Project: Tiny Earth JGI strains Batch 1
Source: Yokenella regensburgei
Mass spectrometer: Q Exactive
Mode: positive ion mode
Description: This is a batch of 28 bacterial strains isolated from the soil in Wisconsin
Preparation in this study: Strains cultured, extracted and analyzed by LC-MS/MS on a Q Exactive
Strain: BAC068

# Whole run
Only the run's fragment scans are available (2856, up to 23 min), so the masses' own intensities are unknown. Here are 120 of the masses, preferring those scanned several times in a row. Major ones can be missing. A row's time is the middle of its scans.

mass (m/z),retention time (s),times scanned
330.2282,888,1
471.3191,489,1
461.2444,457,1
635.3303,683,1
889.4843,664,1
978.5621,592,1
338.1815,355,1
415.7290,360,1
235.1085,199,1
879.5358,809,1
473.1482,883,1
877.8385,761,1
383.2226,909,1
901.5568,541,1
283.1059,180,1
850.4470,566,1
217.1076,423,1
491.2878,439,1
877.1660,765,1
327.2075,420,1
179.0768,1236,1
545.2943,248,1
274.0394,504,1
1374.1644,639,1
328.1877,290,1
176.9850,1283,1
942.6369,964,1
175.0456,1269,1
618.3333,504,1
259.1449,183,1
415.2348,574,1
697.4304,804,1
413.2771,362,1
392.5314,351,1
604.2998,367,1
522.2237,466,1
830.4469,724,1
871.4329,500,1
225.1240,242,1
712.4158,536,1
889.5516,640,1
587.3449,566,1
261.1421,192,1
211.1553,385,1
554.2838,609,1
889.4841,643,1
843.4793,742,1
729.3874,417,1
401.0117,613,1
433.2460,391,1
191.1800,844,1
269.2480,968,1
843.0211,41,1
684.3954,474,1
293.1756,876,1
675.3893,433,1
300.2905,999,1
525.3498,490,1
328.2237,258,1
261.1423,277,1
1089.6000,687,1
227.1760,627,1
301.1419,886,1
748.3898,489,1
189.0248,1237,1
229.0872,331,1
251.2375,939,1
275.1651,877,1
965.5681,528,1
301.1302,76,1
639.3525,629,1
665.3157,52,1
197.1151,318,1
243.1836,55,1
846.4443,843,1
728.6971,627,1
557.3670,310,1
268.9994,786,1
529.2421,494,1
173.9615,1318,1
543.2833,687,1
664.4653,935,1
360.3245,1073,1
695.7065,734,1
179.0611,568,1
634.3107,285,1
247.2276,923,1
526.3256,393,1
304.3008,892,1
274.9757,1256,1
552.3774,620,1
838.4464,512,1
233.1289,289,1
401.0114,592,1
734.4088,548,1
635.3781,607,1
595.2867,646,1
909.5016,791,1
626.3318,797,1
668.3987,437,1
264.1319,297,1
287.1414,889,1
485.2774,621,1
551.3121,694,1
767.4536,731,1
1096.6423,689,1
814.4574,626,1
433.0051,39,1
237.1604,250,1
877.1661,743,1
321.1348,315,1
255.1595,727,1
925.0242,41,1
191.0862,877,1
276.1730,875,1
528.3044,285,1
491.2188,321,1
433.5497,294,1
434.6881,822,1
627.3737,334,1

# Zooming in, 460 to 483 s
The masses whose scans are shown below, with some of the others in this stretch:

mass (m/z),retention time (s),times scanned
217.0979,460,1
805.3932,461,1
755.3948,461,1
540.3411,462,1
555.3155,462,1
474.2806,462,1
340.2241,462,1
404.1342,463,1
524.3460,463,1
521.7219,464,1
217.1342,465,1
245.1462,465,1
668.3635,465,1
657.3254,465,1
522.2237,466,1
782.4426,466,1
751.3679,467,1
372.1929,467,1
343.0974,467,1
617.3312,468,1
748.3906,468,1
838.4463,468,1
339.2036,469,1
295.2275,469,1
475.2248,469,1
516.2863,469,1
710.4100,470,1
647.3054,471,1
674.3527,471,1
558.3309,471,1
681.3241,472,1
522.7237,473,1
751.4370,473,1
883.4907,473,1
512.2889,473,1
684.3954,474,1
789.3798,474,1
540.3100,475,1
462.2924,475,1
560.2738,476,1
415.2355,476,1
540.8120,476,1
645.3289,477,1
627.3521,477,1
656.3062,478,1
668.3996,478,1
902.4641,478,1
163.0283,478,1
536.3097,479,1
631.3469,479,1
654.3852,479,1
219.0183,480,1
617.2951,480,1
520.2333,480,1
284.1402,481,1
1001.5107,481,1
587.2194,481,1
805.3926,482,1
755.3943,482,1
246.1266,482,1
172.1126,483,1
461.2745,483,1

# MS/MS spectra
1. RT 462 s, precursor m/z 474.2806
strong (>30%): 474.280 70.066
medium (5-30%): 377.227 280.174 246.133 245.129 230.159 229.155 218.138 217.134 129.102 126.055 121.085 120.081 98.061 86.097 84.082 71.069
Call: Ion C25H37N4O5+, likely [M+H]+ of C25H36N4O5; structure open. (p = 0.91) Likely class: Polypeptides. What was isolated is the M+1 isotope of that ion.

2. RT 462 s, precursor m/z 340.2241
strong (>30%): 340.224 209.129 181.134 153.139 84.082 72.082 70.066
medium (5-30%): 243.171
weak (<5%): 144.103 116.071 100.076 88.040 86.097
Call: Ion C17H30N3O4+, likely [M+H]+ of C17H29N3O4; structure open. (p = 0.77).
Peak assignments:
- 340.224 = C17H30N3O4+ precursor
- 243.171 = C12H23N2O3+ (C5H7NO lost)
- 209.129 = C11H17N2O2+
- 181.134 = C10H17N2O+
- 153.139 = C9H17N2+
- 116.071 = C5H10NO2+
- 86.097 = C5H12N+
- 84.082 = C5H10N+
- 72.082 = C4H10N+
- 70.066 = C4H8N+

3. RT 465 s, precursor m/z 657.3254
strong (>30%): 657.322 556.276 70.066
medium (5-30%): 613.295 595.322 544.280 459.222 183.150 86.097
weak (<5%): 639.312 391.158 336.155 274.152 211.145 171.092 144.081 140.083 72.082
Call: Best ion formula, uncertain: C30H46N6NaO9+. This scan alone may not settle the call. (p = 0.69).
Peak assignments:
- 657.322 = C30H46N6NaO9+ precursor
- 595.322 = C29H44N6NaO6+ (CH2O3 lost)
- 556.276 = C26H39N5NaO7+
- 544.280 = C27H38N5O7+
- 274.152 = C10H20N5O4+
- 211.145 = C11H19N2O2+
- 183.150 = C10H19N2O+
- 171.092 = C11H11N2+
- 144.081 = C10H10N+
- 140.083 = C6H10N3O+
- 86.097 = C5H12N+
- 72.082 = C4H10N+
- 70.066 = C4H8N+

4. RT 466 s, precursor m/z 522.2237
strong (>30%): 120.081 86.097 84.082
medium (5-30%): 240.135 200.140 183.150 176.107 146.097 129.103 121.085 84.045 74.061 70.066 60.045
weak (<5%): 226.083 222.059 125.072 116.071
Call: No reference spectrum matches. No formula scored well. Small ions: 146.097 C10H12N+, 129.103 C6H13N2O+, 120.081 C8H10N+, 86.097 C5H12N+, 84.082 C5H10N+, 84.045 C4H6NO+.

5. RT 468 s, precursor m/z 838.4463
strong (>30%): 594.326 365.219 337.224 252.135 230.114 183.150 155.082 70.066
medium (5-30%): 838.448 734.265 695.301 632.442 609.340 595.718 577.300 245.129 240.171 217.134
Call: [M+H]+ of C41H59N9O10; a weak lead is CCC(C)C(NC(=O)C1CCCN1C(=O)CNC(=O)C1CCCN1C(=O)C(Cc1ccccc1)NC(=O)C1CCCN1)C(=O)N1CCCC1C(=O)NC(CC(N)=O)C(=O)O or something close to it. (p = 0.51). Likely class: Peptidomimetics.
Chance of each structure for C41H59N9O10 [M+H]+:
- CCC(C)C(NC(=O)C1CCCN1C(=O)CNC(=O)C1CCCN1C(=O)C(Cc1ccccc1)NC(=O)C1CCCN1)C(=O)N1CCCC1C(=O)NC(CC(N)=O)C(=O)O (0.42)
- CC(C)CC(NC(=O)C1CCCN1C(=O)CNC(=O)C1CCCN1C(=O)C(Cc1ccccc1)NC(=O)C1CCCN1)C(=O)N1CCCC1C(=O)NC(CC(N)=O)C(=O)O (in silico) (0.03)
- something else (0.55)
Peak assignments:
- 838.448 = C41H60N9O10+ precursor
- 594.326 = C27H44N7O8+
- 577.300 = C27H41N6O8+
- 365.219 = C17H33O8+
- 252.135 = C12H18N3O3+
- 245.129 = C14H17N2O2+
- 240.171 = C12H22N3O2+
- 230.114 = C9H16N3O4+
- 217.134 = C13H17N2O+
- 183.150 = C10H19N2O+
- 155.082 = C7H11N2O2+
- 70.066 = C4H8N+

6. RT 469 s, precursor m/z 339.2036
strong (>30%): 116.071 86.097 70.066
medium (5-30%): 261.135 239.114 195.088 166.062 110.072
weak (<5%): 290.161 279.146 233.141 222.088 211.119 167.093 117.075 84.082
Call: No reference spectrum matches. No formula scored well. Small ions: 116.071 C5H10NO2+, 110.072 C5H8N3+, 86.097 C5H12N+.

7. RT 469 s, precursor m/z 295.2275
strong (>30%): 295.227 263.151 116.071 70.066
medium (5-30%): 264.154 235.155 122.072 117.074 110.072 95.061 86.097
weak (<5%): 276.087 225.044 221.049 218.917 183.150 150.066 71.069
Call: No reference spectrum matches. No formula scored well. Small ions: 95.061 C5H7N2+, 86.097 C5H12N+.

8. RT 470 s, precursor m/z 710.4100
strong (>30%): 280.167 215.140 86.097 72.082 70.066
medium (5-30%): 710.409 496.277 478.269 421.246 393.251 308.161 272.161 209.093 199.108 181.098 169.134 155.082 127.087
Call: [M+H]+ of C33H55N7O10; probably CC(C)CC(NC(=O)C(NC(=O)C1CCCN1C(=O)C(N)CCC(=O)O)C(C)C)C(=O)NCC(=O)N1CCCC1C(=O)NC(C(=O)O)C(C)C or a near isomer. (p = 0.74).
Peak assignments:
- 710.409 = C33H56N7O10+ precursor
- 496.277 = C23H38N5O7+
- 478.269 = C23H36N5O6+
- 421.246 = C21H33N4O5+
- 308.161 = C15H22N3O4+
- 280.167 = C14H22N3O3+
- 272.161 = C12H22N3O4+
- 215.140 = C10H19N2O3+
- 209.093 = C10H13N2O3+
- 199.108 = C9H15N2O3+
- 181.098 = C9H13N2O2+
- 169.134 = C9H17N2O+
- 155.082 = C7H11N2O2+
- 127.087 = C6H11N2O+
- 86.097 = C5H12N+
- 72.082 = C4H10N+
- 70.066 = C4H8N+

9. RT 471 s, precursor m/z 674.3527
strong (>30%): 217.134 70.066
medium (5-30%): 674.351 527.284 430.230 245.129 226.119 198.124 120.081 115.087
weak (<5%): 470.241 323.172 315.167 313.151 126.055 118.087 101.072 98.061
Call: [M+H]+ of C32H47N7O9; a weak lead is CC(C)C(NC(=O)C(CO)NC(=O)C(CCC(N)=O)NC(=O)C1CCCN1C(=O)C1CCCN1C(=O)C(N)Cc1ccccc1)C(=O)O or something close to it. (p = 0.69). Likely class: Polypeptides.
Peak assignments:
- 674.351 = C32H48N7O9+ precursor
- 527.284 = C23H39N6O8+
- 430.230 = C18H32N5O7+
- 245.129 = C14H17N2O2+
- 226.119 = C10H16N3O3+
- 217.134 = C13H17N2O+
- 198.124 = C9H16N3O2+
- 126.055 = C6H8NO2+
- 120.081 = C8H10N+
- 115.087 = C5H11N2O+
- 101.072 = C4H9N2O+
- 70.066 = C4H8N+

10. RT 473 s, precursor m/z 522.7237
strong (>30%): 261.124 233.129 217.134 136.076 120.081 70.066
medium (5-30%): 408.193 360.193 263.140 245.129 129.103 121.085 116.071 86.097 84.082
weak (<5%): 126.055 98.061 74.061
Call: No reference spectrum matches. No formula scored well. Small ions: 136.076 C8H10NO+, 129.103 C6H13N2O+, 120.081 C8H10N+, 116.071 C5H10NO2+, 86.097 C5H12N+, 84.082 C5H10N+.

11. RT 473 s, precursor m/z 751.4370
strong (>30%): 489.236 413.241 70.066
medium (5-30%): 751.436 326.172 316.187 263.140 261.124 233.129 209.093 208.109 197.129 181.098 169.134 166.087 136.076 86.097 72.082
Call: Ion C35H59N8O10+, likely [M+H]+ of C35H58N8O10; structure open. (p = 0.88). Likely class: Polypeptides.
Peak assignments:
- 751.436 = C35H59N8O10+ precursor
- 489.236 = C24H33N4O7+
- 326.172 = C15H24N3O5+
- 316.187 = C14H26N3O5+
- 263.140 = C14H19N2O3+
- 261.124 = C14H17N2O3+
- 233.129 = C13H17N2O2+
- 209.093 = C10H13N2O3+
- 208.109 = C10H14N3O2+
- 197.129 = C10H17N2O2+
- 181.098 = C9H13N2O2+
- 169.134 = C9H17N2O+
- 166.087 = C9H12NO2+
- 136.076 = C8H10NO+
- 86.097 = C5H12N+
- 72.082 = C4H10N+
- 70.066 = C4H8N+

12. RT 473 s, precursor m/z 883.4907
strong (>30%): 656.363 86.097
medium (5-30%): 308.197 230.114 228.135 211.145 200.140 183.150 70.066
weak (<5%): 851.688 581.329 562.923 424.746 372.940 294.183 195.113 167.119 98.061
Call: Ion C39H67N10O13+, likely [M+H]+ of C39H66N10O13; structure open. (p = 0.71).
Peak assignments:
- 656.363 = C29H50N7O10+
- 308.197 = C16H26N3O3+
- 294.183 = C15H24N3O3+
- 230.114 = C9H16N3O4+
- 228.135 = C10H18N3O3+
- 211.145 = C11H19N2O2+
- 200.140 = C9H18N3O2+
- 183.150 = C10H19N2O+
- 167.119 = C9H15N2O+
- 98.061 = C5H8NO+
- 86.097 = C5H12N+
- 70.066 = C4H8N+

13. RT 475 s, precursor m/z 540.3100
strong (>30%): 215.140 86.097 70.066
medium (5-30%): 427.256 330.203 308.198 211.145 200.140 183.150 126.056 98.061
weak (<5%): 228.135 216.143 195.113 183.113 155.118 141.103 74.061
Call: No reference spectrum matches. No formula scored well. Small ions: 126.056 C6H8NO2+, 98.061 C5H8NO+, 86.097 C5H12N+.

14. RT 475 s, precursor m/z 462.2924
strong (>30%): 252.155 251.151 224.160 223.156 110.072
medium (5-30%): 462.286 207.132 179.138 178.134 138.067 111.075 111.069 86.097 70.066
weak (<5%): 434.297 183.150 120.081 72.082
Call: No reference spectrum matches. No formula scored well. Small ions: 138.067 C6H8N3O+, 110.072 C5H8N3+.

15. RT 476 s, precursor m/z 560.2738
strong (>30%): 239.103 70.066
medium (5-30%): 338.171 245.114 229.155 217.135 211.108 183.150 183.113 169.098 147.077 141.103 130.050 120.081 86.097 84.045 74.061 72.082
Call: Best ion formula, uncertain: C27H38N5O8+. (p = 0.63).
Peak assignments:
- 245.114 = C10H17N2O5+
- 239.103 = C11H15N2O4+
- 229.155 = C11H21N2O3+
- 217.135 = C13H17N2O+
- 211.108 = C10H15N2O3+
- 183.150 = C10H19N2O+
- 183.113 = C9H15N2O2+
- 169.098 = C8H13N2O2+
- 147.077 = C5H11N2O3+
- 141.103 = C7H13N2O+
- 130.050 = C5H8NO3+
- 120.081 = C8H10N+
- 86.097 = C5H12N+
- 84.045 = C4H6NO+
- 74.061 = C3H8NO+
- 72.082 = C4H10N+
- 70.066 = C4H8N+

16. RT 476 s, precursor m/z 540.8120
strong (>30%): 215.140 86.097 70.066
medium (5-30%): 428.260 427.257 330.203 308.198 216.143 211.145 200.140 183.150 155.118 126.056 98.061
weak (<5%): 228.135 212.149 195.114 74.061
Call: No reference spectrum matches. No formula scored well. Small ions: 155.118 C8H15N2O+, 126.056 C6H8NO2+, 98.061 C5H8NO+, 86.097 C5H12N+.

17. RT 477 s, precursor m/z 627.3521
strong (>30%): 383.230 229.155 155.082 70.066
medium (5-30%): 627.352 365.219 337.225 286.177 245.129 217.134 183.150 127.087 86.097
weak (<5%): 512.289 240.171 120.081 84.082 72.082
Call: [M+H]+ of C32H46N6O7; probably Isoleucine, L-prolyl-phenylalanyl-prolylglycyl-prolyl-, CCC(C)C(NC(=O)C1CCCN1C(=O)CNC(=O)C1CCCN1C(=O)C(Cc1ccccc1)NC(=O)C1CCCN1)C(=O)O or a near isomer. (p = 0.74). Likely class: Polypeptides.
Peak assignments:
- 627.352 = C32H47N6O7+ precursor
- 512.289 = C27H38N5O5+
- 383.230 = C18H31N4O5+
- 365.219 = C18H29N4O4+
- 337.225 = C17H29N4O3+
- 286.177 = C13H24N3O4+
- 245.129 = C14H17N2O2+
- 229.155 = C11H21N2O3+
- 217.134 = C13H17N2O+
- 183.150 = C10H19N2O+
- 155.082 = C7H11N2O2+
- 127.087 = C6H11N2O+
- 120.081 = C8H10N+
- 86.097 = C5H12N+
- 84.082 = C5H10N+
- 70.066 = C4H8N+

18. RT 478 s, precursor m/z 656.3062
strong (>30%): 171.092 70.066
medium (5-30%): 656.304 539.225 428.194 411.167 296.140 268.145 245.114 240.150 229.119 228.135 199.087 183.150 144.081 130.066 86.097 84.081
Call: Ion C31H42N7O9+, likely [M+H]+ of C31H41N7O9; structure open. (p = 0.84).
Chance of each structure for C31H41N7O9 [M+H]+:
- CC(C)C(NC(=O)C(CCC(N)=O)NC(=O)C(CC(=O)O)NC(=O)C1Cc2c([nH]c3ccccc23)CN1C(=O)C1CCCN1)C(=O)O (in silico) (0.11)
- something else (0.89)
Peak assignments:
- 656.304 = C31H42N7O9+ precursor
- 296.140 = C17H18N3O2+
- 268.145 = C16H18N3O+
- 245.114 = C10H17N2O5+
- 240.150 = C15H18N3+
- 229.119 = C10H17N2O4+
- 228.135 = C10H18N3O3+
- 199.087 = C12H11N2O+
- 183.150 = C10H19N2O+
- 171.092 = C11H11N2+
- 144.081 = C10H10N+
- 130.066 = C9H8N+
- 86.097 = C5H12N+
- 84.081 = C5H10N+
- 70.066 = C4H8N+

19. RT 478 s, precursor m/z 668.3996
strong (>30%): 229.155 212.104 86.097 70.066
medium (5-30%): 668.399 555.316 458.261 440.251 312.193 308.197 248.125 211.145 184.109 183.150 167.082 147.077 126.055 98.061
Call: [M+H]+ of C31H53N7O9; a weak lead is CCC(C)C(N)C(=O)N1CCCC1C(=O)N1CCCC1C(=O)NC(CC(C)C)C(=O)NC(C(=O)NC(CCC(N)=O)C(=O)O)C(C)O or something close to it. (p = 0.52). Likely class: Polypeptides.
Peak assignments:
- 668.399 = C31H54N7O9+ precursor
- 555.316 = C25H43N6O8+
- 458.261 = C20H36N5O7+
- 440.251 = C20H34N5O6+
- 312.193 = C15H26N3O4+
- 308.197 = C16H26N3O3+
- 248.125 = C9H18N3O5+
- 229.155 = C11H21N2O3+
- 212.104 = C9H14N3O3+
- 211.145 = C11H19N2O2+
- 184.109 = C8H14N3O2+
- 183.150 = C10H19N2O+
- 167.082 = C8H11N2O2+
- 147.077 = C5H11N2O3+
- 126.055 = C6H8NO2+
- 98.061 = C5H8NO+
- 86.097 = C5H12N+
- 70.066 = C4H8N+

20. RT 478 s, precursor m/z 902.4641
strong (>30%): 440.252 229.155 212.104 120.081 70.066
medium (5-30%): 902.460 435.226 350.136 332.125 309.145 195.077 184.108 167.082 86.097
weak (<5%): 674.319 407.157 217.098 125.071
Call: [M+H]+ of C42H63N9O13; a weak lead is CCC(C)C(NC(=O)C1CCCN1C(=O)C(CC(N)=O)NC(=O)C1CCCN1C(=O)C(NC(=O)C(CC(=O)O)NC(=O)C(CO)NC(=O)C(N)Cc1ccccc1)C(C)CC)C(=O)O or something close to it. (p = 0.51). Likely class: Peptidomimetics.
Chance of each structure for C42H63N9O13 [M+H]+:
- CCC(C)C(NC(=O)C1CCCN1C(=O)C(CC(N)=O)NC(=O)C1CCCN1C(=O)C(NC(=O)C(CC(=O)O)NC(=O)C(CO)NC(=O)C(N)Cc1ccccc1)C(C)CC)C(=O)O (0.28)
- CCC(C)C(NC(=O)C(CC(=O)O)NC(=O)C(CO)NC(=O)C(N)Cc1ccccc1)C(=O)N1CCCC1C(=O)NC(CC(N)=O)C(=O)N1CCCC1C(=O)NC(CC(C)C)C(=O)O (in silico) (0.03)
- something else (0.69)
Peak assignments:
- 902.460 = C42H64N9O13+ precursor
- 350.136 = C16H20N3O6+
- 332.125 = C16H18N3O5+
- 309.145 = C15H21N2O5+
- 229.155 = C11H21N2O3+
- 212.104 = C9H14N3O3+
- 195.077 = C9H11N2O3+
- 184.108 = C8H14N3O2+
- 167.082 = C8H11N2O2+
- 120.081 = C8H10N+
- 86.097 = C5H12N+
- 70.066 = C4H8N+

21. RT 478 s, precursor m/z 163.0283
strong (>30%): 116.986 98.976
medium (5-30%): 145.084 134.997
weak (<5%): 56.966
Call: Reads as inorganic or metal-containing ion. (p = 0.80)

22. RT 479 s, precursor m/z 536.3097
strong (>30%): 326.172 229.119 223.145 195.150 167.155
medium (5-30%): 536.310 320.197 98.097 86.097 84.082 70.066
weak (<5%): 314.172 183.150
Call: Best ion formula, uncertain: C26H42N5O7+. (p = 0.50).
Peak assignments:
- 536.310 = C26H42N5O7+ precursor
- 326.172 = C15H24N3O5+
- 320.197 = C17H26N3O3+
- 229.119 = C10H17N2O4+
- 223.145 = C12H19N2O2+
- 195.150 = C11H19N2O+
- 167.155 = C10H19N2+
- 98.097 = C6H12N+
- 86.097 = C5H12N+
- 84.082 = C5H10N+
- 70.066 = C4H8N+

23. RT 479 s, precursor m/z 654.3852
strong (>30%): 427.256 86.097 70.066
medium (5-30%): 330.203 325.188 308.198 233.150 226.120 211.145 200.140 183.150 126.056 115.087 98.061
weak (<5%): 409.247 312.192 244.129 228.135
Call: [M+H]+ of C30H51N7O9; a weak lead is CCC(C)C(NC(=O)C(N)CC(N)=O)C(=O)N1CCCC1C(=O)N1CCCC1C(=O)NC(CC(C)C)C(=O)NC(C(=O)O)C(C)O or something close to it. (p = 0.51). Likely class: Polypeptides.
Peak assignments:
- 427.256 = C20H35N4O6+
- 330.203 = C15H28N3O5+
- 325.188 = C15H25N4O4+
- 308.198 = C16H26N3O3+
- 233.150 = C10H21N2O4+
- 226.120 = C10H16N3O3+
- 211.145 = C11H19N2O2+
- 200.140 = C9H18N3O2+
- 183.150 = C10H19N2O+
- 126.056 = C6H8NO2+
- 115.087 = C5H11N2O+
- 98.061 = C5H8NO+
- 86.097 = C5H12N+
- 70.066 = C4H8N+

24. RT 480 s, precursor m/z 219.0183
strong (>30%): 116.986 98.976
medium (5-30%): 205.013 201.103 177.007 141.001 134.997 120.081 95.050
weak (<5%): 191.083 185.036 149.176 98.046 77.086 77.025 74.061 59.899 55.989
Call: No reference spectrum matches. Ranked ion formulas (unconfirmed): C4H13O6P2+, score 0.23.

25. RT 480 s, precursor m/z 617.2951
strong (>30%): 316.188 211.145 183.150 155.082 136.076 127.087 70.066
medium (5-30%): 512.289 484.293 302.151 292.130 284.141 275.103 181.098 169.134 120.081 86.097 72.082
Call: Best ion formula, uncertain: C29H41N6O9+. (p = 0.63).
Peak assignments:
- 512.289 = C27H38N5O5+
- 484.293 = C26H38N5O4+
- 316.188 = C14H26N3O5+
- 302.151 = C16H20N3O3+
- 292.130 = C14H18N3O4+
- 284.141 = C16H18N3O2+
- 275.103 = C14H15N2O4+
- 211.145 = C11H19N2O2+
- 183.150 = C10H19N2O+
- 181.098 = C9H13N2O2+
- 169.134 = C9H17N2O+
- 155.082 = C7H11N2O2+
- 136.076 = C8H10NO+
- 127.087 = C6H11N2O+
- 120.081 = C8H10N+
- 86.097 = C5H12N+
- 72.082 = C4H10N+
- 70.066 = C4H8N+

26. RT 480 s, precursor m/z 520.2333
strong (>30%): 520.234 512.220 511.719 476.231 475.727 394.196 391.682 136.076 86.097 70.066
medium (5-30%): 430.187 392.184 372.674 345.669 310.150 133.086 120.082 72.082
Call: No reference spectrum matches. No formula scored well. Small ions: 136.076 C8H10NO+, 133.086 C6H13O3+, 120.082 C8H10N+, 86.097 C5H12N+.

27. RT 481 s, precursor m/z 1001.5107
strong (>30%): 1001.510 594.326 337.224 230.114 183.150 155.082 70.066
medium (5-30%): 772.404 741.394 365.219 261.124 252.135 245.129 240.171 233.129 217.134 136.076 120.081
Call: [M+H]+ of C50H68N10O12; a weak lead is CCC(C)C(NC(=O)C1CCCN1C(=O)CNC(=O)C1CCCN1C(=O)C(Cc1ccccc1)NC(=O)C1CCCN1C(=O)C(N)Cc1ccc(O)cc1)C(=O)N1CCCC1C(=O)NC(CC(N)=O)C(=O)O or something close to it. (p = 0.51).
Chance of each structure for C50H68N10O12 [M+H]+:
- CCC(C)C(NC(=O)C1CCCN1C(=O)CNC(=O)C1CCCN1C(=O)C(Cc1ccccc1)NC(=O)C1CCCN1C(=O)C(N)Cc1ccc(O)cc1)C(=O)N1CCCC1C(=O)NC(CC(N)=O)C(=O)O (0.39)
- something else (0.61)
Peak assignments:
- 1001.510 = C50H69N10O12+ precursor
- 261.124 = C14H17N2O3+
- 252.135 = C12H18N3O3+
- 245.129 = C14H17N2O2+
- 240.171 = C12H22N3O2+
- 233.129 = C13H17N2O2+
- 230.114 = C9H16N3O4+
- 217.134 = C13H17N2O+
- 183.150 = C10H19N2O+
- 155.082 = C7H11N2O2+
- 136.076 = C8H10NO+
- 120.081 = C8H10N+
- 70.066 = C4H8N+

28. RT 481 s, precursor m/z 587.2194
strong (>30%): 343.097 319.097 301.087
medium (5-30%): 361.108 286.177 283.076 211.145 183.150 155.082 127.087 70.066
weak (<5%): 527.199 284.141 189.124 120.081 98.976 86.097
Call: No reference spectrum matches. No formula scored well. Small ions: 155.082 C7H11N2O2+, 127.087 C6H11N2O+.

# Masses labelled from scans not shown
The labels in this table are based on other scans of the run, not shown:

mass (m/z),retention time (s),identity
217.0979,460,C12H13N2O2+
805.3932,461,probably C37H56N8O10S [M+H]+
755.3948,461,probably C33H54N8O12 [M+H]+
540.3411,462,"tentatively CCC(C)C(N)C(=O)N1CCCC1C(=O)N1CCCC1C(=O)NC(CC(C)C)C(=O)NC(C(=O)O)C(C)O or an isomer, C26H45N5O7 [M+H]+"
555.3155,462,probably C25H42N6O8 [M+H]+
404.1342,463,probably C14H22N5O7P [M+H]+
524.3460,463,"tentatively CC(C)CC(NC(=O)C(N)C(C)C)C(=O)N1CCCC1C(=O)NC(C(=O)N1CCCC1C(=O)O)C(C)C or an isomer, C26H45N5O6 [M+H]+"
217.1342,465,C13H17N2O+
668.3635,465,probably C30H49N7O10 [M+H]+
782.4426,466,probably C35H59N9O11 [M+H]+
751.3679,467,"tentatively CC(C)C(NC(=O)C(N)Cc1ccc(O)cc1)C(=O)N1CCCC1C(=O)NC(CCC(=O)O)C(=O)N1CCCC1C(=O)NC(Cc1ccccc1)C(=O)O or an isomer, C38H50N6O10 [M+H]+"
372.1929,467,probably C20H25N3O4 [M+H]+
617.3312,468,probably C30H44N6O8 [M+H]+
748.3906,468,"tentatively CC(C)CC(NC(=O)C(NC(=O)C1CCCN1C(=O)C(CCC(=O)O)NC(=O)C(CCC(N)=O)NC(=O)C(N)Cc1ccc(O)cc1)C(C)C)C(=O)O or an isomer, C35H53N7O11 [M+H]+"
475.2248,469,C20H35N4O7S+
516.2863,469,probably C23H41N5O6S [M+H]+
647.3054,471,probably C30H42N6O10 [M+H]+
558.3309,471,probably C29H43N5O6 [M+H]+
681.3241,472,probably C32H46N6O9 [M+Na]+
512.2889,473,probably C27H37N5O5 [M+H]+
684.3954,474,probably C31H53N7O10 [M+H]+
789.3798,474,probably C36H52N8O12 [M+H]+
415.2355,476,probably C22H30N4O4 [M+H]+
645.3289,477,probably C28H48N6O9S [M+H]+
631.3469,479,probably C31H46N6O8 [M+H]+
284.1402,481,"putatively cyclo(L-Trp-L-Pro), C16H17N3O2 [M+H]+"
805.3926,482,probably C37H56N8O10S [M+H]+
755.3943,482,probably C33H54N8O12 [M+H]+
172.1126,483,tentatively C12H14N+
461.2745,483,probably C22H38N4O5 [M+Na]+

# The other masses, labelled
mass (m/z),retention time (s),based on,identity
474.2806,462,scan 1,perhaps an isotope peak of C25H37N4O5+
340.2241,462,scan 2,probably C17H29N3O4 [M+H]+
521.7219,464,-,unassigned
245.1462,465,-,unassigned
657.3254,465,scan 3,tentatively C30H46N6NaO9+
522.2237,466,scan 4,unassigned
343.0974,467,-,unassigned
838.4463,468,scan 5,"tentatively CCC(C)C(NC(=O)C1CCCN1C(=O)CNC(=O)C1CCCN1C(=O)C(Cc1ccccc1)NC(=O)C1CCCN1)C(=O)N1CCCC1C(=O)NC(CC(N)=O)C(=O)O or an isomer, C41H59N9O10 [M+H]+"
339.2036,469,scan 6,unassigned
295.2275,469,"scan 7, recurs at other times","unassigned (perhaps background, or a peak's tail)"
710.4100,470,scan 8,"likely CC(C)CC(NC(=O)C(NC(=O)C1CCCN1C(=O)C(N)CCC(=O)O)C(C)C)C(=O)NCC(=O)N1CCCC1C(=O)NC(C(=O)O)C(C)C or an isomer, C33H55N7O10 [M+H]+"
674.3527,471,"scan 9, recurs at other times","tentatively CC(C)C(NC(=O)C(CO)NC(=O)C(CCC(N)=O)NC(=O)C1CCCN1C(=O)C1CCCN1C(=O)C(N)Cc1ccccc1)C(=O)O or an isomer, C32H47N7O9 [M+H]+ (perhaps background, or a peak's tail)"
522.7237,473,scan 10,unassigned
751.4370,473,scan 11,probably C35H58N8O10 [M+H]+
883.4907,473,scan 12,probably C39H66N10O13 [M+H]+
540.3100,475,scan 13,unassigned
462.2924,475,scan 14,unassigned
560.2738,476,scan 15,tentatively C27H38N5O8+
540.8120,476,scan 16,unassigned
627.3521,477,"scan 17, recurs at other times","likely Isoleucine, L-prolyl-phenylalanyl-prolylglycyl-prolyl- or an isomer, C32H46N6O7 [M+H]+ (perhaps background, or a peak's tail)"
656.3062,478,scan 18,probably C31H41N7O9 [M+H]+
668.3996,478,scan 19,"tentatively CCC(C)C(N)C(=O)N1CCCC1C(=O)N1CCCC1C(=O)NC(CC(C)C)C(=O)NC(C(=O)NC(CCC(N)=O)C(=O)O)C(C)O or an isomer, C31H53N7O9 [M+H]+"
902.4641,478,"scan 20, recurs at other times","tentatively CCC(C)C(NC(=O)C1CCCN1C(=O)C(CC(N)=O)NC(=O)C1CCCN1C(=O)C(NC(=O)C(CC(=O)O)NC(=O)C(CO)NC(=O)C(N)Cc1ccccc1)C(C)CC)C(=O)O or an isomer, C42H63N9O13 [M+H]+ (perhaps background, or a peak's tail)"
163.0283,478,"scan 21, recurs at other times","probably an inorganic or metal-containing ion (perhaps background, or a peak's tail)"
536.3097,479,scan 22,tentatively C26H42N5O7+
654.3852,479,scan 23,"tentatively CCC(C)C(NC(=O)C(N)CC(N)=O)C(=O)N1CCCC1C(=O)N1CCCC1C(=O)NC(CC(C)C)C(=O)NC(C(=O)O)C(C)O or an isomer, C30H51N7O9 [M+H]+"
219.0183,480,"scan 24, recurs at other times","unassigned (perhaps background, or a peak's tail)"
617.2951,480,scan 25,tentatively C29H41N6O9+
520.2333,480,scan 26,unassigned
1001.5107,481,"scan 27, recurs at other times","tentatively CCC(C)C(NC(=O)C1CCCN1C(=O)CNC(=O)C1CCCN1C(=O)C(Cc1ccccc1)NC(=O)C1CCCN1C(=O)C(N)Cc1ccc(O)cc1)C(=O)N1CCCC1C(=O)NC(CC(N)=O)C(=O)O or an isomer, C50H68N10O12 [M+H]+ (perhaps background, or a peak's tail)"
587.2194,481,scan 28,unassigned
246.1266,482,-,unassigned